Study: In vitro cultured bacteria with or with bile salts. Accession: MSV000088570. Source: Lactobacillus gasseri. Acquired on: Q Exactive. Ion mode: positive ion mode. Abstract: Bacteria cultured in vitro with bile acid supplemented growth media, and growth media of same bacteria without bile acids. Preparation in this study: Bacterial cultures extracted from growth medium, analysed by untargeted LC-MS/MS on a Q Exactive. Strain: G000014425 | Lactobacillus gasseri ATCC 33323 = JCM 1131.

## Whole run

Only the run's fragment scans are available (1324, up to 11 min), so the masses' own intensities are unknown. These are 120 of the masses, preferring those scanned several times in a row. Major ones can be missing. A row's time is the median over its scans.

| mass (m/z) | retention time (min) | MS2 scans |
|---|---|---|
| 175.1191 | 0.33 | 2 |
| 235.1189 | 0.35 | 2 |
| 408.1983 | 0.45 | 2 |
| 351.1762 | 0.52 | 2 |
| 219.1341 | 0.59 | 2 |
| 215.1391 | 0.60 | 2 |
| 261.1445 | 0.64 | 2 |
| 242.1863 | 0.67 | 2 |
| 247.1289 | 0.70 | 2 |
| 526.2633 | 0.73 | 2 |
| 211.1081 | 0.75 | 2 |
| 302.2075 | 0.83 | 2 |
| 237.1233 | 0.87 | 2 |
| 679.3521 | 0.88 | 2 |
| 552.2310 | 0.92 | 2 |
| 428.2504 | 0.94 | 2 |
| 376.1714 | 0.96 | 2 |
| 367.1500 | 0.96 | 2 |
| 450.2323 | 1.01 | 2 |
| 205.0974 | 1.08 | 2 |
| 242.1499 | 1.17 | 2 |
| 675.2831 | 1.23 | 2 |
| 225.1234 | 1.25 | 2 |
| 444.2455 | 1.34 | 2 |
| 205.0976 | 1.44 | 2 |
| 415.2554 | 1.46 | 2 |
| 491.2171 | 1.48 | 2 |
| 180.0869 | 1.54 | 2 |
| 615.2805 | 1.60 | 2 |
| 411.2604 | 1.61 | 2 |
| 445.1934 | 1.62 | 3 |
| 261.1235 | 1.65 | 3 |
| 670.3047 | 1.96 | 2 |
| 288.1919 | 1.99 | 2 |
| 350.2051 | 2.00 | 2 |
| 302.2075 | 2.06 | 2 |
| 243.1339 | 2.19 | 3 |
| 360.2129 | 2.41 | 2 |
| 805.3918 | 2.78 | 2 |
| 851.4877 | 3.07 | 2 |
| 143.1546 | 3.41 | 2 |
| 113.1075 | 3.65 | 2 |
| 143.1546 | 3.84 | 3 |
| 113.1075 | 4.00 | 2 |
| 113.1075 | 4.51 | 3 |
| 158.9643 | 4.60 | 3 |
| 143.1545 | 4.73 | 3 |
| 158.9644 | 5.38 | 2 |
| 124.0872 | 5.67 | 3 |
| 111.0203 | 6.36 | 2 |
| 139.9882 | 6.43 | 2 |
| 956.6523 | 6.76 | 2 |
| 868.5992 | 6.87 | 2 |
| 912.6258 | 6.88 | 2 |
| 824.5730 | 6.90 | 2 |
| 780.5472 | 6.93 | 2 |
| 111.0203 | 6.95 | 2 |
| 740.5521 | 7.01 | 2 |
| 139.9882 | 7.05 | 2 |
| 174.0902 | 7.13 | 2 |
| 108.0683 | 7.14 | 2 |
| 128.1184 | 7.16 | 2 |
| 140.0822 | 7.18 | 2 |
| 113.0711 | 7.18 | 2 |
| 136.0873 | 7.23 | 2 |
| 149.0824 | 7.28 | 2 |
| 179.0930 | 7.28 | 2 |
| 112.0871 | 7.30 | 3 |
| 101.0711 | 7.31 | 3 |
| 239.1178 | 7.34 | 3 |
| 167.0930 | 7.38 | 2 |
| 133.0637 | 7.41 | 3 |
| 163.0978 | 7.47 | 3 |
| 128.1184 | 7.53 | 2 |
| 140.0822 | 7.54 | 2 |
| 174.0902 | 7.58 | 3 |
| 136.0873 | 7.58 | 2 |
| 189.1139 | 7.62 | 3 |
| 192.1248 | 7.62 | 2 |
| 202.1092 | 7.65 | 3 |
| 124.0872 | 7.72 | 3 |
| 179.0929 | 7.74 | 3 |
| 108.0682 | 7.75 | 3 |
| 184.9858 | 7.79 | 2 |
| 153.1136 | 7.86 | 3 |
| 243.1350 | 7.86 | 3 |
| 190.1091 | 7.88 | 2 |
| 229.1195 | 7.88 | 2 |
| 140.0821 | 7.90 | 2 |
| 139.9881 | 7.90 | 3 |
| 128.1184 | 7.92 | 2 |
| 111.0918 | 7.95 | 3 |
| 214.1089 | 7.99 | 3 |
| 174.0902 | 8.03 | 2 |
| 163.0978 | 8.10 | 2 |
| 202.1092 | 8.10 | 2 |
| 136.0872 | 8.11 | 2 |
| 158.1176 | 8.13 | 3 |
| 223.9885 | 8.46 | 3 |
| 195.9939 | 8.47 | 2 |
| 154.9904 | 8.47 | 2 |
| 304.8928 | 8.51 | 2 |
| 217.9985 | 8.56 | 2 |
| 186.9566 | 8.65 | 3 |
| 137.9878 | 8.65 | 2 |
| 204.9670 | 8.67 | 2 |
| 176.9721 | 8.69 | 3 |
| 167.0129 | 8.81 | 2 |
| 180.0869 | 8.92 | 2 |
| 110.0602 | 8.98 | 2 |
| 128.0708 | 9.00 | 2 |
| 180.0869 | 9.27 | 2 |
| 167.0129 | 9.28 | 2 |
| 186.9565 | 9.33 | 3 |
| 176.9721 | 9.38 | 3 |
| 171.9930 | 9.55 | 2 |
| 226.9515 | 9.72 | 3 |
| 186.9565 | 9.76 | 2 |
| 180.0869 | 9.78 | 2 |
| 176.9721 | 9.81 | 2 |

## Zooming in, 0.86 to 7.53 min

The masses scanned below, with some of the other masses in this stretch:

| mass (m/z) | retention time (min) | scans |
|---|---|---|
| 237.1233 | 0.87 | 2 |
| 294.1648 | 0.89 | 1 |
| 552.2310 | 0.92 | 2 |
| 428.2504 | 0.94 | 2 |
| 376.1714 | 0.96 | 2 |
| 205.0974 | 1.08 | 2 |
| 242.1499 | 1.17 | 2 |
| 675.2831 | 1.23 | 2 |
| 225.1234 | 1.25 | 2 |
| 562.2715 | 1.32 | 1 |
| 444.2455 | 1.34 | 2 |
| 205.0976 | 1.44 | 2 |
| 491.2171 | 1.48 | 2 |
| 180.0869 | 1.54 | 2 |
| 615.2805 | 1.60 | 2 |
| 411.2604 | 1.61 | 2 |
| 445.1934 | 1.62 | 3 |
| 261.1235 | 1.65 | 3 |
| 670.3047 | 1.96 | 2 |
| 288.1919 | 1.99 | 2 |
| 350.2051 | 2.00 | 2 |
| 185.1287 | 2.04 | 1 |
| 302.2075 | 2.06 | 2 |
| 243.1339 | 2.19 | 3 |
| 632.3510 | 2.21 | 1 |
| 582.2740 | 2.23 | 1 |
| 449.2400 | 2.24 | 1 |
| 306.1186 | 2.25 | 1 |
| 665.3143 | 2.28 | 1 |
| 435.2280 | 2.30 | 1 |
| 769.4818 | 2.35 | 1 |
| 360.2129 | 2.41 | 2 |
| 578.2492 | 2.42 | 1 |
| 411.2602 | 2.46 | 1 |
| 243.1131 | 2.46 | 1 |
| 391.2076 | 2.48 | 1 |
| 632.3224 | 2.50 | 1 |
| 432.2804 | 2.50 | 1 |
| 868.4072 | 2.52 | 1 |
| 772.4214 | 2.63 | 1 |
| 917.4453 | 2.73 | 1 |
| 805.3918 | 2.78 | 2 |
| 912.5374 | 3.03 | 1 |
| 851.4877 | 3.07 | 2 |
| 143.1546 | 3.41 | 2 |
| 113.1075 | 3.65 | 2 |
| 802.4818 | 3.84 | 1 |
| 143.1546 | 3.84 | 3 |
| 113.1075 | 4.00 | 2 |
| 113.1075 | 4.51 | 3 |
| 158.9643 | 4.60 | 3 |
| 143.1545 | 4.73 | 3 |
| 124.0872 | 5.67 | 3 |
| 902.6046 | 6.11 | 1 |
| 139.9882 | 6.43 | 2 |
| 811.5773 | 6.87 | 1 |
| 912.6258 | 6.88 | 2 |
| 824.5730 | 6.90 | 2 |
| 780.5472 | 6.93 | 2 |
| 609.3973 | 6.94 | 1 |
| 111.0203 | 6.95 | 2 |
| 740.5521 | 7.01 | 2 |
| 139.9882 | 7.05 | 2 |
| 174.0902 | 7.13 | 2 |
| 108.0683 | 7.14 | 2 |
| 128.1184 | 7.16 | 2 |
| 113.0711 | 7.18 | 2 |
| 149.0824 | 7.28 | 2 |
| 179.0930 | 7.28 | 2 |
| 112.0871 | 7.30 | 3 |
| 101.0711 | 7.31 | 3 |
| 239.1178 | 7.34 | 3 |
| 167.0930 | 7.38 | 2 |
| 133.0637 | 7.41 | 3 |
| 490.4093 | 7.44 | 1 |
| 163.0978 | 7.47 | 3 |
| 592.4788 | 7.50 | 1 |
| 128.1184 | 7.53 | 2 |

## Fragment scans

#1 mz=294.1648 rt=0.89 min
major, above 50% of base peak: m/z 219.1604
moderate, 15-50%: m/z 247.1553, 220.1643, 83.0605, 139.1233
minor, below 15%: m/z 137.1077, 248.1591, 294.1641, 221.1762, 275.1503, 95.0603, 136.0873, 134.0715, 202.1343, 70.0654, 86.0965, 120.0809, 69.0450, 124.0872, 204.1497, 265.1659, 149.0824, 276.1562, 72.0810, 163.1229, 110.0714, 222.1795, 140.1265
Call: Small ions: 139.1233 C8H15N2+, 137.1077 C8H13N2+, 136.0873 C7H10N3+, 134.0715 C7H8N3+, 120.0809 C8H10N+, 95.0603 C5H7N2+, 86.0965 C5H12N+, 83.0605 C4H7N2+, 70.0654 C4H8N+. No formula scored well. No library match.

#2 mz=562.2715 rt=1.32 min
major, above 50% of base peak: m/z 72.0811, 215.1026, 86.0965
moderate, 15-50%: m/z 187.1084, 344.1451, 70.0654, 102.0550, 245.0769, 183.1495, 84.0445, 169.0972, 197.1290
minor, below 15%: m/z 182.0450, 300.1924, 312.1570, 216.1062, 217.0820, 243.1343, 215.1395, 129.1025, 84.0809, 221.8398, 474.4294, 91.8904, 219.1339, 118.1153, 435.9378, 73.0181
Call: Likely formula C23H39N5O11 ([M+H]+, ion C23H40N5O11+). A better scan would help confirm this.
Peaks: 70.0654: C4H8N+; 72.0811: C4H10N+; 84.0445: C4H6NO+; 84.0809: C5H10N+; 86.0965: C5H12N+; 102.0550: C4H8NO2+; 129.1025: C6H13N2O+; 169.0972: C8H13N2O2+; 182.0450: C8H8NO4+; 183.1495: C10H19N2O+; 187.1084: C8H15N2O3+; 197.1290: C10H17N2O2+; 215.1026: C9H15N2O4+; 215.1395: C10H19N2O3+; 217.0820: C8H13N2O5+; 219.1339: C9H19N2O4+; 243.1343: C11H19N2O4+; 245.0769: C9H13N2O6+; 300.1924: C14H26N3O4+; 312.1570: C16H24O6+•; 344.1451: C14H22N3O7+

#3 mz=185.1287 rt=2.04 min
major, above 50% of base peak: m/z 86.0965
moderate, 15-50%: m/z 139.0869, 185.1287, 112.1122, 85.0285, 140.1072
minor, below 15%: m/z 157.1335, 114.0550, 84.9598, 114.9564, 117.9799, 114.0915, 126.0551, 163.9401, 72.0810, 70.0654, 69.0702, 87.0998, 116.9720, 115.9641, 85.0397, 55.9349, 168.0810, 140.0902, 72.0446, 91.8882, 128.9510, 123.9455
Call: Likely formula C9H16N2O2 ([M+H]+, ion C9H17N2O2+). Likely class: Carboxylic acids and derivatives.
Peaks: 69.0702: C5H9+; 70.0654: C4H8N+; 72.0810: C4H10N+; 85.0285: C4H5O2+; 86.0965: C5H12N+ (loss of C4H5NO2); 112.1122: C7H14N+ (loss of C2H3NO2); 114.0550: C5H8NO2+ (loss of C4H9N); 114.0915: C6H12NO+ (loss of C3H5NO); 126.0551: C6H8NO2+ (loss of C3H9N); 139.0869: C7H11N2O+ (loss of C2H6O); 140.1072: C8H14NO+ (loss of CH3NO); 157.1335: C8H17N2O+ (loss of CO); 185.1287: precursor

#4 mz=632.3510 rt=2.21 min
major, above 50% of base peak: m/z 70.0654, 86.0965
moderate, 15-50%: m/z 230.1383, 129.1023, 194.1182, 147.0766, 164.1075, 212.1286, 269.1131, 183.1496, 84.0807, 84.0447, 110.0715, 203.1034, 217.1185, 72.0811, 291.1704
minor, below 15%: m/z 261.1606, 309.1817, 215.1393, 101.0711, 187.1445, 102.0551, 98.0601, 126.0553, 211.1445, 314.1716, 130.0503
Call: Small ions: 164.1075 C10H14NO+, 147.0766 C5H11N2O3+, 130.0503 C5H8NO3+, 129.1023 C6H13N2O+, 126.0553 C6H8NO2+, 110.0715 C5H8N3+, 102.0551 C4H8NO2+, 101.0711 C4H9N2O+, 98.0601 C5H8NO+, 86.0965 C5H12N+, 84.0807 C5H10N+, 84.0447 C4H6NO+, 72.0811 C4H10N+, 70.0654 C4H8N+. Possible markers: 110.0715 (histidine immonium), 86.0965 (leucine or isoleucine immonium), 84.0807 (lysine or pipecolate immonium). Ranked ion formulas (unconfirmed): C28H50N5O11+, score 0.12. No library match.

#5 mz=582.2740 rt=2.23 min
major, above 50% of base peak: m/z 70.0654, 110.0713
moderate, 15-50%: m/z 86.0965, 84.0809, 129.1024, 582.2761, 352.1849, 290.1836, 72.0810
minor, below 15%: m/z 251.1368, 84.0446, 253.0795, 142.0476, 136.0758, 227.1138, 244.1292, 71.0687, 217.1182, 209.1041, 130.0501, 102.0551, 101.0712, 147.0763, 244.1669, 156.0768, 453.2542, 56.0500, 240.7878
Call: Likely formula C24H41N5O10 ([M+Na]+, ion C24H41N5NaO10+). Likely class: Polypeptides. This ion alone may not settle the call.
Peaks: 56.0500: C3H6N+; 70.0654: C4H8N+; 72.0810: C4H10N+; 84.0446: C4H6NO+; 84.0809: C5H10N+; 86.0965: C5H12N+; 101.0712: C4H9N2O+; 102.0551: C4H8NO2+; 110.0713: C5H8N3+; 129.1024: C6H13N2O+; 130.0501: C5H8NO3+; 136.0758: C8H10NO+; 142.0476: C4H9NNaO3+; 147.0763: C5H11N2O3+; 156.0768: C6H10N3O2+; 209.1041: C9H13N4O2+; 217.1182: C9H17N2O4+; 227.1138: C9H15N4O3+; 244.1292: C10H18N3O4+; 244.1669: C14H23NNaO+; 251.1368: C11H20N2NaO3+; 253.0795: C9H14N2NaO5+; 290.1836: C14H25N3NaO2+; 352.1849: C15H27N3NaO5+; 582.2761: precursor

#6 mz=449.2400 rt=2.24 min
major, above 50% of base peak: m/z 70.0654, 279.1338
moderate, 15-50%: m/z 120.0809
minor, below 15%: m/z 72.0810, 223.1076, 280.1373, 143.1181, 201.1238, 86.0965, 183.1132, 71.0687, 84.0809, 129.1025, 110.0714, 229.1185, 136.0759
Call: Likely formula C22H32N4O6 ([M+H]+, ion C22H33N4O6+). Likely class: Polypeptides.
Peaks: 70.0654: C4H8N+; 72.0810: C4H10N+; 86.0965: C5H12N+; 120.0809: C8H10N+; 143.1181: C7H15N2O+; 183.1132: C9H15N2O2+; 201.1238: C9H17N2O3+; 223.1076: C11H15N2O3+; 279.1338: C14H19N2O4+

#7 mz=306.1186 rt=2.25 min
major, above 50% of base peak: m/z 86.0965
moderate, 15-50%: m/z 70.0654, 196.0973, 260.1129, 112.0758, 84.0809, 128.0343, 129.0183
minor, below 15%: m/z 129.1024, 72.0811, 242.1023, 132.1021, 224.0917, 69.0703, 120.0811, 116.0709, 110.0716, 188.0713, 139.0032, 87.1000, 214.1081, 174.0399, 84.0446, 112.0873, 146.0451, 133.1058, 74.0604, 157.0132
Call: The ion is C12H20NO8+. Likely class: Carboxylic acids and derivatives.
Peaks: 69.0703: C5H9+; 70.0654: C4H8N+; 72.0811: C4H10N+; 84.0446: C4H6NO+; 84.0809: C5H10N+; 86.0965: C5H12N+; 112.0758: C6H10NO+; 116.0709: C5H10NO2+; 120.0811: C8H10N+; 128.0343: C5H6NO3+; 129.0183: C5H5O4+; 132.1021: C6H14NO2+; 174.0399: C6H8NO5+; 188.0713: C11H10NO2+; 196.0973: C10H14NO3+; 214.1081: C10H16NO4+ (loss of C2H4O4); 224.0917: C11H14NO4+; 242.1023: C11H16NO5+ (loss of CH2O2 + H2O); 260.1129: C11H18NO6+ (loss of CH2O2)

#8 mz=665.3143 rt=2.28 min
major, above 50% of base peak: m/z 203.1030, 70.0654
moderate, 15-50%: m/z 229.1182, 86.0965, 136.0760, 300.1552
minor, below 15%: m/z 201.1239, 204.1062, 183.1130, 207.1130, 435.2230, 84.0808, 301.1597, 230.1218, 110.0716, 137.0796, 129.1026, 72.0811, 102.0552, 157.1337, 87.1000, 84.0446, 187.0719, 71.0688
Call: Likely formula C30H44N6O11 ([M+H]+, ion C30H45N6O11+). Likely class: Polypeptides.
Structure candidates for C30H44N6O11 [M+H]+, most likely first: CC(C)CC(N)C(=O)NC(CC(=O)O)C(=O)NC(C)C(=O)NC(Cc1ccc(O)cc1)C(=O)N1CCCC1C(=O)NC(CO)C(=O)O (in silico) 14%; none of these 86%
Peaks: 70.0654: C4H8N+; 84.0808: C5H10N+; 86.0965: C5H12N+; 136.0760: C8H10NO+; 183.1130: C9H15N2O2+; 201.1239: C9H17N2O3+; 203.1030: C8H15N2O4+; 207.1130: C11H15N2O2+; 229.1182: C10H17N2O4+; 300.1552: C13H22N3O5+

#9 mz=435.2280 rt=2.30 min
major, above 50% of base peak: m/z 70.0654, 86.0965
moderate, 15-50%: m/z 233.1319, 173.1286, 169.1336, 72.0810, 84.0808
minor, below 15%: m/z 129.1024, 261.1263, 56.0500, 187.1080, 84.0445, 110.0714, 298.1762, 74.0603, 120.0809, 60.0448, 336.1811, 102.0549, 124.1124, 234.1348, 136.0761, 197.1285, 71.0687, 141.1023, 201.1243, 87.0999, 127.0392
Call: Small ions: 173.1286 C8H17N2O2+, 169.1336 C9H17N2O+, 136.0761 C8H10NO+, 129.1024 C6H13N2O+, 124.1124 C8H14N+, 120.0809 C8H10N+, 110.0714 C5H8N3+, 102.0549 C4H8NO2+, 86.0965 C5H12N+, 84.0808 C5H10N+, 84.0445 C4H6NO+, 74.0603 C3H8NO+, 72.0810 C4H10N+, 70.0654 C4H8N+, 60.0448 C2H6NO+, 56.0500 C3H6N+. Possible markers: 86.0965 (leucine or isoleucine immonium), 84.0808 (lysine or pipecolate immonium), 70.0654 (proline immonium). No formula scored well. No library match.

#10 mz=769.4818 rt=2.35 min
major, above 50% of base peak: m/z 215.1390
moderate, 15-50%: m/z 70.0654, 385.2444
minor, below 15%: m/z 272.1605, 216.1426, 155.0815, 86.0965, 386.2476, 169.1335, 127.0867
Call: The ion is C36H65N8O10+. Likely class: Polypeptides.
Structure candidates for C18H32N4O5 [2M+H]+, most likely first: CC(C)CC(N)C(=O)NCC(=O)N1CCCC1C(=O)NC(C(=O)O)C(C)C (in silico) 11%; CCC(C)C(N)C(=O)NCC(=O)N1CCCC1C(=O)NC(C(=O)O)C(C)C (in silico) 9%; none of these 80%
Peaks: 70.0654: C4H8N+; 86.0965: C5H12N+; 127.0867: C6H11N2O+; 155.0815: C7H11N2O2+; 169.1335: C9H17N2O+; 215.1390: C10H19N2O3+; 272.1605: C12H22N3O4+

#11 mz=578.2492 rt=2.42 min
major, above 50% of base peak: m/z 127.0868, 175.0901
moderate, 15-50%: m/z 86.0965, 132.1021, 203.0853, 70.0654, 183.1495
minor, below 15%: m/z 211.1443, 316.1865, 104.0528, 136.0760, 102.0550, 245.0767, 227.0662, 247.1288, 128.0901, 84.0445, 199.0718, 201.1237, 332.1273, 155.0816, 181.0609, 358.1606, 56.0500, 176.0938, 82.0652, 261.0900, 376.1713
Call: Likely formula C23H39N5O10S ([M+H]+, ion C23H40N5O10S+). Likely class: Carboxylic acids and derivatives.
Structure candidates for C23H39N5O10S [M+H]+, most likely first: CCC(C)C(NC(=O)C(CC(=O)O)NC(=O)C(CCC(=O)O)NC(=O)C(CCSC)NC(=O)C(C)N)C(=O)O (in silico) 10%; none of these 90%
Peaks: 56.0500: C3H6N+; 70.0654: C4H8N+; 82.0652: C5H8N+; 84.0445: C4H6NO+; 86.0965: C5H12N+; 102.0550: C4H8NO2+; 104.0528: C4H10NS+; 127.0868: C6H11N2O+; 132.1021: C6H14NO2+; 136.0760: C8H10NO+; 155.0816: C7H11N2O2+; 175.0901: C7H15N2OS+; 181.0609: C8H9N2O3+; 183.1495: C10H19N2O+; 199.0718: C8H11N2O4+; 201.1237: C9H17N2O3+; 211.1443: C11H19N2O2+; 227.0662: C9H11N2O5+; 245.0767: C9H13N2O6+; 247.1288: C10H19N2O5+; 316.1865: C14H26N3O5+; 332.1273: C13H22N3O5S+; 358.1606: C15H24N3O7+

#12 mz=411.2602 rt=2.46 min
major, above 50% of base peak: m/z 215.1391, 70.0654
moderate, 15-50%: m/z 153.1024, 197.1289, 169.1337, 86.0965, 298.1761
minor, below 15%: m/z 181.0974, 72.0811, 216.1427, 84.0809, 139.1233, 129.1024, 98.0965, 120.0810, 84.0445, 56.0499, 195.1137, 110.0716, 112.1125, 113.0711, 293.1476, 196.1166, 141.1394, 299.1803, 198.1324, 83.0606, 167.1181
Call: Likely formula C20H34N4O5 ([M+H]+, ion C20H35N4O5+). Likely class: Polypeptides.
Peaks: 56.0499: C3H6N+; 70.0654: C4H8N+; 72.0811: C4H10N+; 83.0606: C4H7N2+; 84.0445: C4H6NO+; 84.0809: C5H10N+; 86.0965: C5H12N+; 98.0965: C6H12N+; 110.0716: C5H8N3+; 112.1125: C7H14N+; 113.0711: C5H9N2O+; 120.0810: C8H10N+; 129.1024: C6H13N2O+; 139.1233: C8H15N2+; 141.1394: C8H17N2+; 153.1024: C8H13N2O+; 169.1337: C9H17N2O+; 181.0974: C9H13N2O2+; 195.1137: C10H15N2O2+; 197.1289: C10H17N2O2+; 215.1391: C10H19N2O3+; 298.1761: C14H24N3O4+

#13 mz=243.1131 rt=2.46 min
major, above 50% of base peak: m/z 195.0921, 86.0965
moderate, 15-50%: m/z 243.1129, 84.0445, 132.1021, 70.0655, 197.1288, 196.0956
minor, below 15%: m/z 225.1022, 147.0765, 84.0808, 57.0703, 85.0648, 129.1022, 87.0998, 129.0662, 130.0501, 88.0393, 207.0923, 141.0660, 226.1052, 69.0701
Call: Ion formula probably C14H15N2O2+.
Peaks: 57.0703: C4H9+; 70.0655: C4H8N+; 84.0445: C4H6NO+; 84.0808: C5H10N+; 85.0648: C5H9O+; 195.0921: C13H11N2+ (loss of CH4O2); 225.1022: C14H13N2O+ (loss of H2O); 243.1129: precursor

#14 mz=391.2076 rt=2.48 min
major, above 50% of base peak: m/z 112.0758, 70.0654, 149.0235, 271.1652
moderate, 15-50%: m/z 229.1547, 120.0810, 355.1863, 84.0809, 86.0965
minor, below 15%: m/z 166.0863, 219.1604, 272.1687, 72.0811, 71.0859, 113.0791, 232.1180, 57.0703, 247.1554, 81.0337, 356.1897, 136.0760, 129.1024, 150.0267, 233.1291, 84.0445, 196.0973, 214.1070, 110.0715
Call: Likely formula C17H30N2O8 ([M+H]+, ion C17H31N2O8+). Likely class: Carboxylic acids and derivatives.
Peaks: 57.0703: C4H9+; 70.0654: C4H8N+; 71.0859: C5H11+; 72.0811: C4H10N+; 81.0337: C5H5O+; 84.0445: C4H6NO+; 84.0809: C5H10N+; 86.0965: C5H12N+; 112.0758: C6H10NO+; 120.0810: C8H10N+; 129.1024: C6H13N2O+; 136.0760: C8H10NO+; 149.0235: C8H5O3+; 166.0863: C9H12NO2+; 229.1547: C11H21N2O3+; 232.1180: C10H18NO5+; 271.1652: C13H23N2O4+; 355.1863: C17H27N2O6+ (loss of 2 H2O)

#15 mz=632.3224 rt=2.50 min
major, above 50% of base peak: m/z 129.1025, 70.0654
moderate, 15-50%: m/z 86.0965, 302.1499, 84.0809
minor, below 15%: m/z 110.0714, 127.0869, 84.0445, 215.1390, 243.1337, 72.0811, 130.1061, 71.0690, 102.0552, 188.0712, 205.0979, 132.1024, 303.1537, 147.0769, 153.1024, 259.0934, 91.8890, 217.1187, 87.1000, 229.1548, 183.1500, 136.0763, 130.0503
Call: The ion is C30H46N7O6S+. Likely class: Polypeptides.
Peaks: 70.0654: C4H8N+; 72.0811: C4H10N+; 84.0445: C4H6NO+; 84.0809: C5H10N+; 86.0965: C5H12N+; 102.0552: C4H8NO2+; 110.0714: C5H8N3+; 127.0869: C6H11N2O+; 129.1025: C6H13N2O+; 132.1024: C6H14NO2+; 205.0979: C11H13N2O2+; 215.1390: C10H19N2O3+; 243.1337: C11H19N2O4+

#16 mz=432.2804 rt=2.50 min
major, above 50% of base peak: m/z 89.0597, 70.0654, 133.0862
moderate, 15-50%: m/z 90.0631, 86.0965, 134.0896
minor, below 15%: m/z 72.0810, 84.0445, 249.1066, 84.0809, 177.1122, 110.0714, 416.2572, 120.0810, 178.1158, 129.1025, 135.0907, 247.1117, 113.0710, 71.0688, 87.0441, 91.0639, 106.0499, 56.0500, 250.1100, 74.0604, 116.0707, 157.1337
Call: The ion is C18H42NO10+. Likely class: Organooxygen compounds.
Peaks: 89.0597: C4H9O2+; 133.0862: C6H13O3+; 177.1122: C8H17O4+

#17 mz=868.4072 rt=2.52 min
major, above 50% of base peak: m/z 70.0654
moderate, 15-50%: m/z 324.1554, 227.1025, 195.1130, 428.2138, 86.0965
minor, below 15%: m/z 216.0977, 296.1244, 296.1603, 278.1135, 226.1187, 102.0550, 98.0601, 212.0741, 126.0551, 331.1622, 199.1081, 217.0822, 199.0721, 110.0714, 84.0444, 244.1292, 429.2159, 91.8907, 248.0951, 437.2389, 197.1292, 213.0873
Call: The ion is C37H58N9O15+.
Peaks: 70.0654: C4H8N+; 84.0444: C4H6NO+; 86.0965: C5H12N+; 98.0601: C5H8NO+; 102.0550: C4H8NO2+; 110.0714: C5H8N3+; 126.0551: C6H8NO2+; 195.1130: C10H15N2O2+; 199.1081: C9H15N2O3+; 216.0977: C8H14N3O4+; 217.0822: C8H13N2O5+; 226.1187: C10H16N3O3+; 227.1025: C10H15N2O4+; 244.1292: C10H18N3O4+; 278.1135: C13H16N3O4+; 296.1244: C13H18N3O5+; 296.1603: C14H22N3O4+; 324.1554: C15H22N3O5+

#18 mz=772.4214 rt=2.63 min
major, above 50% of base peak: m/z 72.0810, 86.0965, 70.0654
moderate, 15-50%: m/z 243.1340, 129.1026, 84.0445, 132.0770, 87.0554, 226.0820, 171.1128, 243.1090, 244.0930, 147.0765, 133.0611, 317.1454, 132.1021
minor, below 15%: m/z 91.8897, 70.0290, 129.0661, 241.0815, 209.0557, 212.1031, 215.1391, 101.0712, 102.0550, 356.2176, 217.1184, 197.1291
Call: Ion formula probably C33H58N9O12+.
Peaks: 70.0290: C3H4NO+; 70.0654: C4H8N+; 72.0810: C4H10N+; 84.0445: C4H6NO+; 86.0965: C5H12N+; 87.0554: C3H7N2O+; 101.0712: C4H9N2O+; 102.0550: C4H8NO2+; 129.0661: C5H9N2O2+; 129.1026: C6H13N2O+; 132.0770: C4H10N3O2+; 132.1021: C6H14NO2+; 133.0611: C4H9N2O3+; 147.0765: C5H11N2O3+; 171.1128: C8H15N2O2+; 197.1291: C10H17N2O2+; 209.0557: C9H9N2O4+; 212.1031: C9H14N3O3+; 215.1391: C10H19N2O3+; 217.1184: C9H17N2O4+; 226.0820: C9H12N3O4+; 241.0815: C10H13N2O5+; 243.1090: C9H15N4O4+; 243.1340: C11H19N2O4+; 244.0930: C9H14N3O5+; 356.2176: C17H30N3O5+

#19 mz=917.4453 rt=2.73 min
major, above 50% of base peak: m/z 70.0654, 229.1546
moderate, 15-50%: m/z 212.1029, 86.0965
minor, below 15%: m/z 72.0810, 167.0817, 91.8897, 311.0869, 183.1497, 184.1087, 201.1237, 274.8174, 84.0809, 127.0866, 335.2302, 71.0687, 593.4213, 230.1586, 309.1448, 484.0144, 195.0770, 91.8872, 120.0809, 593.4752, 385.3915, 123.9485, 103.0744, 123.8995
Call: Small ions: 167.0817 C8H11N2O2+, 127.0866 C6H11N2O+, 120.0809 C8H10N+, 86.0965 C5H12N+, 84.0809 C5H10N+, 72.0810 C4H10N+, 70.0654 C4H8N+. Possible markers: 86.0965 (leucine or isoleucine immonium), 70.0654 (proline immonium). No formula scored well. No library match.

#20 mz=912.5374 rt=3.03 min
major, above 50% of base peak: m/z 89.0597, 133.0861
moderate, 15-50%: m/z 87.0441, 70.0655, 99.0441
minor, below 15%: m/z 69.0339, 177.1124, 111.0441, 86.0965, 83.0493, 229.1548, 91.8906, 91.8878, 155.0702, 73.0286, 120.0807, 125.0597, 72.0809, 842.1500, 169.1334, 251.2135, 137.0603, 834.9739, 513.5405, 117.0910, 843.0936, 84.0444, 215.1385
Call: Small ions: 155.0702 C8H11O3+, 133.0861 C6H13O3+, 125.0597 C7H9O2+, 120.0807 C8H10N+, 111.0441 C6H7O2+, 99.0441 C5H7O2+, 89.0597 C4H9O2+, 87.0441 C4H7O2+, 86.0965 C5H12N+, 83.0493 C5H7O+, 73.0286 C3H5O2+, 72.0809 C4H10N+, 70.0655 C4H8N+, 69.0339 C4H5O+. Possible markers: 133.0861 (polyethylene glycol unit), 89.0597 (polyethylene glycol unit), 70.0655 (proline immonium). No formula scored well. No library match.

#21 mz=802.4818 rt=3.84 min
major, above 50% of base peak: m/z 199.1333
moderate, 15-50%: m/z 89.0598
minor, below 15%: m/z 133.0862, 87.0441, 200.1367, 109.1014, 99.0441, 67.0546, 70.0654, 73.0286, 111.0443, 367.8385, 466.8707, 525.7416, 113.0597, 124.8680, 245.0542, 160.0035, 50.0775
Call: Small ions: 133.0862 C6H13O3+, 109.1014 C8H13+, 99.0441 C5H7O2+, 89.0598 C4H9O2+, 87.0441 C4H7O2+, 73.0286 C3H5O2+, 70.0654 C4H8N+, 67.0546 C5H7+. Possible markers: 89.0598 (polyethylene glycol unit). No formula scored well. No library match.

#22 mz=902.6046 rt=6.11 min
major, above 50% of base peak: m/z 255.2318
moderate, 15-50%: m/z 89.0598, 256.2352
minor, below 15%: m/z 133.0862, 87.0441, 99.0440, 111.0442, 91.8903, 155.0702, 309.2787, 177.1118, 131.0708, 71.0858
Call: Ion formula probably C44H88NO17+.
Structure candidates for C44H84O17 [M+NH4]+, most likely first: CCCCCCCCCCCCCC(=O)OCCOCCOCCOCCOCCOCCOCCOCCOCCOCCOCCOCCOC(=O)CCCCC(=O)O (in silico) 10%; none of these 90%
Peaks: 87.0441: C4H7O2+; 89.0598: C4H9O2+; 99.0440: C5H7O2+; 111.0442: C6H7O2+; 133.0862: C6H13O3+; 255.2318: C16H31O2+

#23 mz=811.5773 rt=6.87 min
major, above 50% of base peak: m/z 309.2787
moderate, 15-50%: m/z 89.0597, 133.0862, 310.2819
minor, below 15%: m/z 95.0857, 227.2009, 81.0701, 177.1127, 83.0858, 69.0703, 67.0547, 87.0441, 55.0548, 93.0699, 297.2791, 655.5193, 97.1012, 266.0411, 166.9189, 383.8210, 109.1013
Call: [M+H]+ of C42H82O14; a weak lead is CCCCCCCCC=CCCCCCCCC(=O)OCCOCCOCCOCCOCCOCCOCCOCCOCCOCCOCCOCCO or something close to it.
Peaks: 67.0547: C5H7+; 69.0703: C5H9+; 81.0701: C6H9+; 83.0858: C6H11+; 87.0441: C4H7O2+; 89.0597: C4H9O2+; 95.0857: C7H11+; 133.0862: C6H13O3+; 177.1127: C8H17O4+; 227.2009: C14H27O2+; 309.2787: C20H37O2+

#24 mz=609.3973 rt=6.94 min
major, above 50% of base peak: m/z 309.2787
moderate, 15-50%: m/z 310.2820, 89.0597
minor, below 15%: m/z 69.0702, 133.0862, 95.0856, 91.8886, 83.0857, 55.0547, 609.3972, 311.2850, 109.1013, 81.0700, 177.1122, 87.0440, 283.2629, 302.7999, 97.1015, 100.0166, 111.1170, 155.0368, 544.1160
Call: Small ions: 133.0862 C6H13O3+, 95.0856 C7H11+, 89.0597 C4H9O2+, 69.0702 C5H9+. Possible markers: 89.0597 (polyethylene glycol unit). No formula scored well. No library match.

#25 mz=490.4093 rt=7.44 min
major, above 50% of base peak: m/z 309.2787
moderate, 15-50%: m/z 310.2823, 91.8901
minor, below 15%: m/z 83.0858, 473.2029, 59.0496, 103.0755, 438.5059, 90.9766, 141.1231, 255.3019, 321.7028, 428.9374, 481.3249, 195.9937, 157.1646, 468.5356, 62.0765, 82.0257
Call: Small ions: 103.0755 C5H11O2+, 83.0858 C6H11+, 59.0496 C3H7O+. No formula scored well. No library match.

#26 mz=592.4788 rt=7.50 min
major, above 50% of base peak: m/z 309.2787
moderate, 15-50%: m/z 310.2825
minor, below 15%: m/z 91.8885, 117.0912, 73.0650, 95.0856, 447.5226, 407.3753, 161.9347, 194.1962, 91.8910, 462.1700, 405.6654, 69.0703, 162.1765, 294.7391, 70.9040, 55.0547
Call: Small ions: 117.0912 C6H13O2+, 95.0856 C7H11+, 73.0650 C4H9O+. No formula scored well. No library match.

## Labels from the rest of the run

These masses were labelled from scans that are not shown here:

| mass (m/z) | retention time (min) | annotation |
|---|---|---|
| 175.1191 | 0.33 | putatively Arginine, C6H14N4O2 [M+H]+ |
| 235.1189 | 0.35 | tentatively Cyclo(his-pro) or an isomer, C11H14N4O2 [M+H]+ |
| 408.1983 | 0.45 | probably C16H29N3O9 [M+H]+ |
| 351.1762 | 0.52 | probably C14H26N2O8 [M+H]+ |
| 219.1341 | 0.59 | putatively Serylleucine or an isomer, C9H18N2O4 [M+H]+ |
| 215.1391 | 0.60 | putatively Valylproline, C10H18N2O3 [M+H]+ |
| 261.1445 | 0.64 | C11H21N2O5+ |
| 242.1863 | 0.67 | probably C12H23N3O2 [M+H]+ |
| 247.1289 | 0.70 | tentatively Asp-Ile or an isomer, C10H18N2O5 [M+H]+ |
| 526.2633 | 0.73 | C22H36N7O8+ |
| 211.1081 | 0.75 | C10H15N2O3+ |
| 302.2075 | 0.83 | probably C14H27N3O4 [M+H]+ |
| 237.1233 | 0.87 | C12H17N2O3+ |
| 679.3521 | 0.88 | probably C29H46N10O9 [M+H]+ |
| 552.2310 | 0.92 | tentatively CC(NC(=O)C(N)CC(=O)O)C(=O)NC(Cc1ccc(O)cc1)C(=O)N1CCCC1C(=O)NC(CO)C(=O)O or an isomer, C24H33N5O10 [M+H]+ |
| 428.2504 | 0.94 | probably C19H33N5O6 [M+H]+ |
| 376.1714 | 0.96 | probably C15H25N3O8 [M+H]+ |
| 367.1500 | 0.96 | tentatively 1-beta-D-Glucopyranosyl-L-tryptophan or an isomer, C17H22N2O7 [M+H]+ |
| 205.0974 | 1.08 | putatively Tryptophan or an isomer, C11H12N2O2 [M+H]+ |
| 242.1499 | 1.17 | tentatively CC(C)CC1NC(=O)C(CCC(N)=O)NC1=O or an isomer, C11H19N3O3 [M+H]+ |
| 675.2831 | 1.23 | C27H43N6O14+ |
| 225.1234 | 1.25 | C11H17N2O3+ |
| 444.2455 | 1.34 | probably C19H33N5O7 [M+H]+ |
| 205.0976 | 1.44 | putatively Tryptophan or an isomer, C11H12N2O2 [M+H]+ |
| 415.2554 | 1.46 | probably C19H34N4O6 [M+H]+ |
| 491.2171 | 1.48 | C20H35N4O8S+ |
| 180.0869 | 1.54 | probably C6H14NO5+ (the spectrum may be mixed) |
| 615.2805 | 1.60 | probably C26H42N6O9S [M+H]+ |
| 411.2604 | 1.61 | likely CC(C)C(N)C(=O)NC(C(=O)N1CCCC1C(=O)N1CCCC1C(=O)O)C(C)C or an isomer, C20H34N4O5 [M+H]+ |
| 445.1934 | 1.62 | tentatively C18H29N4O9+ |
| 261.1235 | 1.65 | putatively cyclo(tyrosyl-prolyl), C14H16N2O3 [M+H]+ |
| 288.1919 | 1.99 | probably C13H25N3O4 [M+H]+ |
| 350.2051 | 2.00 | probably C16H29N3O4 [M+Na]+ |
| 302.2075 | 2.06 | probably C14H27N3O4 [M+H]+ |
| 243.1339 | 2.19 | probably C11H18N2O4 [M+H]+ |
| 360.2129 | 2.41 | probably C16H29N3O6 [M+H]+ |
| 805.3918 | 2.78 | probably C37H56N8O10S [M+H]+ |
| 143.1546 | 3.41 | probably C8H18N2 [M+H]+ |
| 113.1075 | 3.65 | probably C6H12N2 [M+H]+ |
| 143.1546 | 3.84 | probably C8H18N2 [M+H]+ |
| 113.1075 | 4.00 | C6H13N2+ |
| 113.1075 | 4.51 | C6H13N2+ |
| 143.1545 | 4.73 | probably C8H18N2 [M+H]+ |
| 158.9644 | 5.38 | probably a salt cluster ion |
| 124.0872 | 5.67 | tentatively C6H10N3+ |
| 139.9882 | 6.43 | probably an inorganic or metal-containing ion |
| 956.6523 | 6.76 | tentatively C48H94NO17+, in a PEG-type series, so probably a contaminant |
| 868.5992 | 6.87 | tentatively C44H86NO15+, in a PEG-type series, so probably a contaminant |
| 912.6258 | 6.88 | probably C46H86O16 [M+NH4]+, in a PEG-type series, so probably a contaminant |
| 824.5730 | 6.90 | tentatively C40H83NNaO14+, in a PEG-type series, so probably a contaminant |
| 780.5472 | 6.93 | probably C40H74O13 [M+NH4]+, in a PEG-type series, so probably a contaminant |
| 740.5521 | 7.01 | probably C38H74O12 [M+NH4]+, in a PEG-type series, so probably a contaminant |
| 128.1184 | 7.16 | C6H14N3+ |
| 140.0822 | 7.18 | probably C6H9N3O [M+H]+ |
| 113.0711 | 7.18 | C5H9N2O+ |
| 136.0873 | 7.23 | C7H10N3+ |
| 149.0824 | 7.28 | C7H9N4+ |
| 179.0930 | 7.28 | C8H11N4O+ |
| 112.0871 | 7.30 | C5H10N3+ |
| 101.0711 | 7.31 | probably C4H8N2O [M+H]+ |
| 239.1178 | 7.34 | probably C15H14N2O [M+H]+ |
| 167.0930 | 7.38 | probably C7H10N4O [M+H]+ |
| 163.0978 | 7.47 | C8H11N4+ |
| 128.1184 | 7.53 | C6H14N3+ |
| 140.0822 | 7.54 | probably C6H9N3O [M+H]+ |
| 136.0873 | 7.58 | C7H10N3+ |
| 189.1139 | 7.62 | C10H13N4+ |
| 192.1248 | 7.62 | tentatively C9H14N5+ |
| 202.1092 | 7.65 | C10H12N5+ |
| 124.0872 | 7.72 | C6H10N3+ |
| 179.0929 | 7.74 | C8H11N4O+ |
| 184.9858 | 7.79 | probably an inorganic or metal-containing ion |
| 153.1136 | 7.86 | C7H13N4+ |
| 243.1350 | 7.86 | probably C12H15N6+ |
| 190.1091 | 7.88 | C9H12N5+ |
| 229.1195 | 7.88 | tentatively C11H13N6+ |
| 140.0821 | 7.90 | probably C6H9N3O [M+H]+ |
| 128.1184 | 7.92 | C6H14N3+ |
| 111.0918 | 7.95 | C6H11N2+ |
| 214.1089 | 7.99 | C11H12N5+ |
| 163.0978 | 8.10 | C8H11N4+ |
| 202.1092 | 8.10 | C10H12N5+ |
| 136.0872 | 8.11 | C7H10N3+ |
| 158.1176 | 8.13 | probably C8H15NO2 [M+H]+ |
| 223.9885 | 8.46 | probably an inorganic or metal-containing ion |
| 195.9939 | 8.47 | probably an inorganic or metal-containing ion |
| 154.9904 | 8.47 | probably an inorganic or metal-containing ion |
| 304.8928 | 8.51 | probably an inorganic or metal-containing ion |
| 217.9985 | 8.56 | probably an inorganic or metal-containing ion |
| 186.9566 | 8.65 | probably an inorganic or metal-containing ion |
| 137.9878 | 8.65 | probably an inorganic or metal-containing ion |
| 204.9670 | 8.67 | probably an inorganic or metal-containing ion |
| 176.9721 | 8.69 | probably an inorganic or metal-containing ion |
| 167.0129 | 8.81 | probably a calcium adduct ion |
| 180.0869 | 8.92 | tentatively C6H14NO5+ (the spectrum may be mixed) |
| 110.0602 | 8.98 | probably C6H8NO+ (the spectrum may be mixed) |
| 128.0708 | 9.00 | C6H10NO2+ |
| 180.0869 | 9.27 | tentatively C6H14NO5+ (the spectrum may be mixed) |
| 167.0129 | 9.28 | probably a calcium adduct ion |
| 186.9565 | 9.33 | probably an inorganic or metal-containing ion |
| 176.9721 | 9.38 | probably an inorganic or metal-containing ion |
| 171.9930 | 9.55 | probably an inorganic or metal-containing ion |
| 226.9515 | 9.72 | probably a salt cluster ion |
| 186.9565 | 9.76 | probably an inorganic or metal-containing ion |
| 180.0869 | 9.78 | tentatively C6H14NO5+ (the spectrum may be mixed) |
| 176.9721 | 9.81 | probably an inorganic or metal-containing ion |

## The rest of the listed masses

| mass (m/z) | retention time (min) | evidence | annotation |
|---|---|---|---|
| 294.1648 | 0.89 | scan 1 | not assigned |
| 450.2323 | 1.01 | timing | probably [M+Na]+ of the molecule that gives 428.2504 (C19H33N5O6) |
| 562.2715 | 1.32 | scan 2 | probably C23H39N5O11 [M+H]+ |
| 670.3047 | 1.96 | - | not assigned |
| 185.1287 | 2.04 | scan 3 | probably C9H16N2O2 [M+H]+ |
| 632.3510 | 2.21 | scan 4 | not assigned |
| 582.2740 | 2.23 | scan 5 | probably C24H41N5O10 [M+Na]+ |
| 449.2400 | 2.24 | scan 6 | probably C22H32N4O6 [M+H]+ |
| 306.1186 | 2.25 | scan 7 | C12H20NO8+ |
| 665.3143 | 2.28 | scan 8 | probably C30H44N6O11 [M+H]+ |
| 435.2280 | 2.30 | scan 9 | not assigned |
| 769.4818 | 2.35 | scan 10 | C36H65N8O10+ |
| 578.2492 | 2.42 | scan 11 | probably C23H39N5O10S [M+H]+ |
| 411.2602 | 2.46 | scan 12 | probably C20H34N4O5 [M+H]+ |
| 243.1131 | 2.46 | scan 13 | tentatively C14H15N2O2+ |
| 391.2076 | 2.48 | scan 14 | probably C17H30N2O8 [M+H]+ |
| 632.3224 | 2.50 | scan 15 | C30H46N7O6S+ |
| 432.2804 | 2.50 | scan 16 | C18H42NO10+ |
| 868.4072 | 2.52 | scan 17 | C37H58N9O15+ |
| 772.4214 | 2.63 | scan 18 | tentatively C33H58N9O12+ |
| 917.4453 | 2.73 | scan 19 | not assigned |
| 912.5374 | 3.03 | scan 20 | not assigned |
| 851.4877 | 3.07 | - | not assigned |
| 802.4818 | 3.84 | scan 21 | not assigned |
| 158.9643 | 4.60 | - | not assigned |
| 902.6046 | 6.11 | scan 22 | tentatively C44H88NO17+ |
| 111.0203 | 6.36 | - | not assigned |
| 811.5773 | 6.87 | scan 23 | tentatively CCCCCCCCC=CCCCCCCCC(=O)OCCOCCOCCOCCOCCOCCOCCOCCOCCOCCOCCOCCO or an isomer, C42H82O14 [M+H]+, usually a lab contaminant |
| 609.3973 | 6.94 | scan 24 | not assigned |
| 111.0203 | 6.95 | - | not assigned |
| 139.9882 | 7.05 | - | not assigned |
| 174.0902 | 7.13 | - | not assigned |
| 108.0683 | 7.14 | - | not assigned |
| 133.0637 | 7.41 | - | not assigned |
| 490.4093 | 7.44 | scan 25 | not assigned |
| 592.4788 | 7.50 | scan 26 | not assigned |
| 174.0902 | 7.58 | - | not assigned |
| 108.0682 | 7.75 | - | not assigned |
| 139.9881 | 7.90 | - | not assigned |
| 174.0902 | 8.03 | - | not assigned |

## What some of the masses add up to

- At 0.94 min, 2 masses probably come from one molecule, C19H33N5O6: 428.2504 [M+H]+ and 450.2323 [M+Na]+.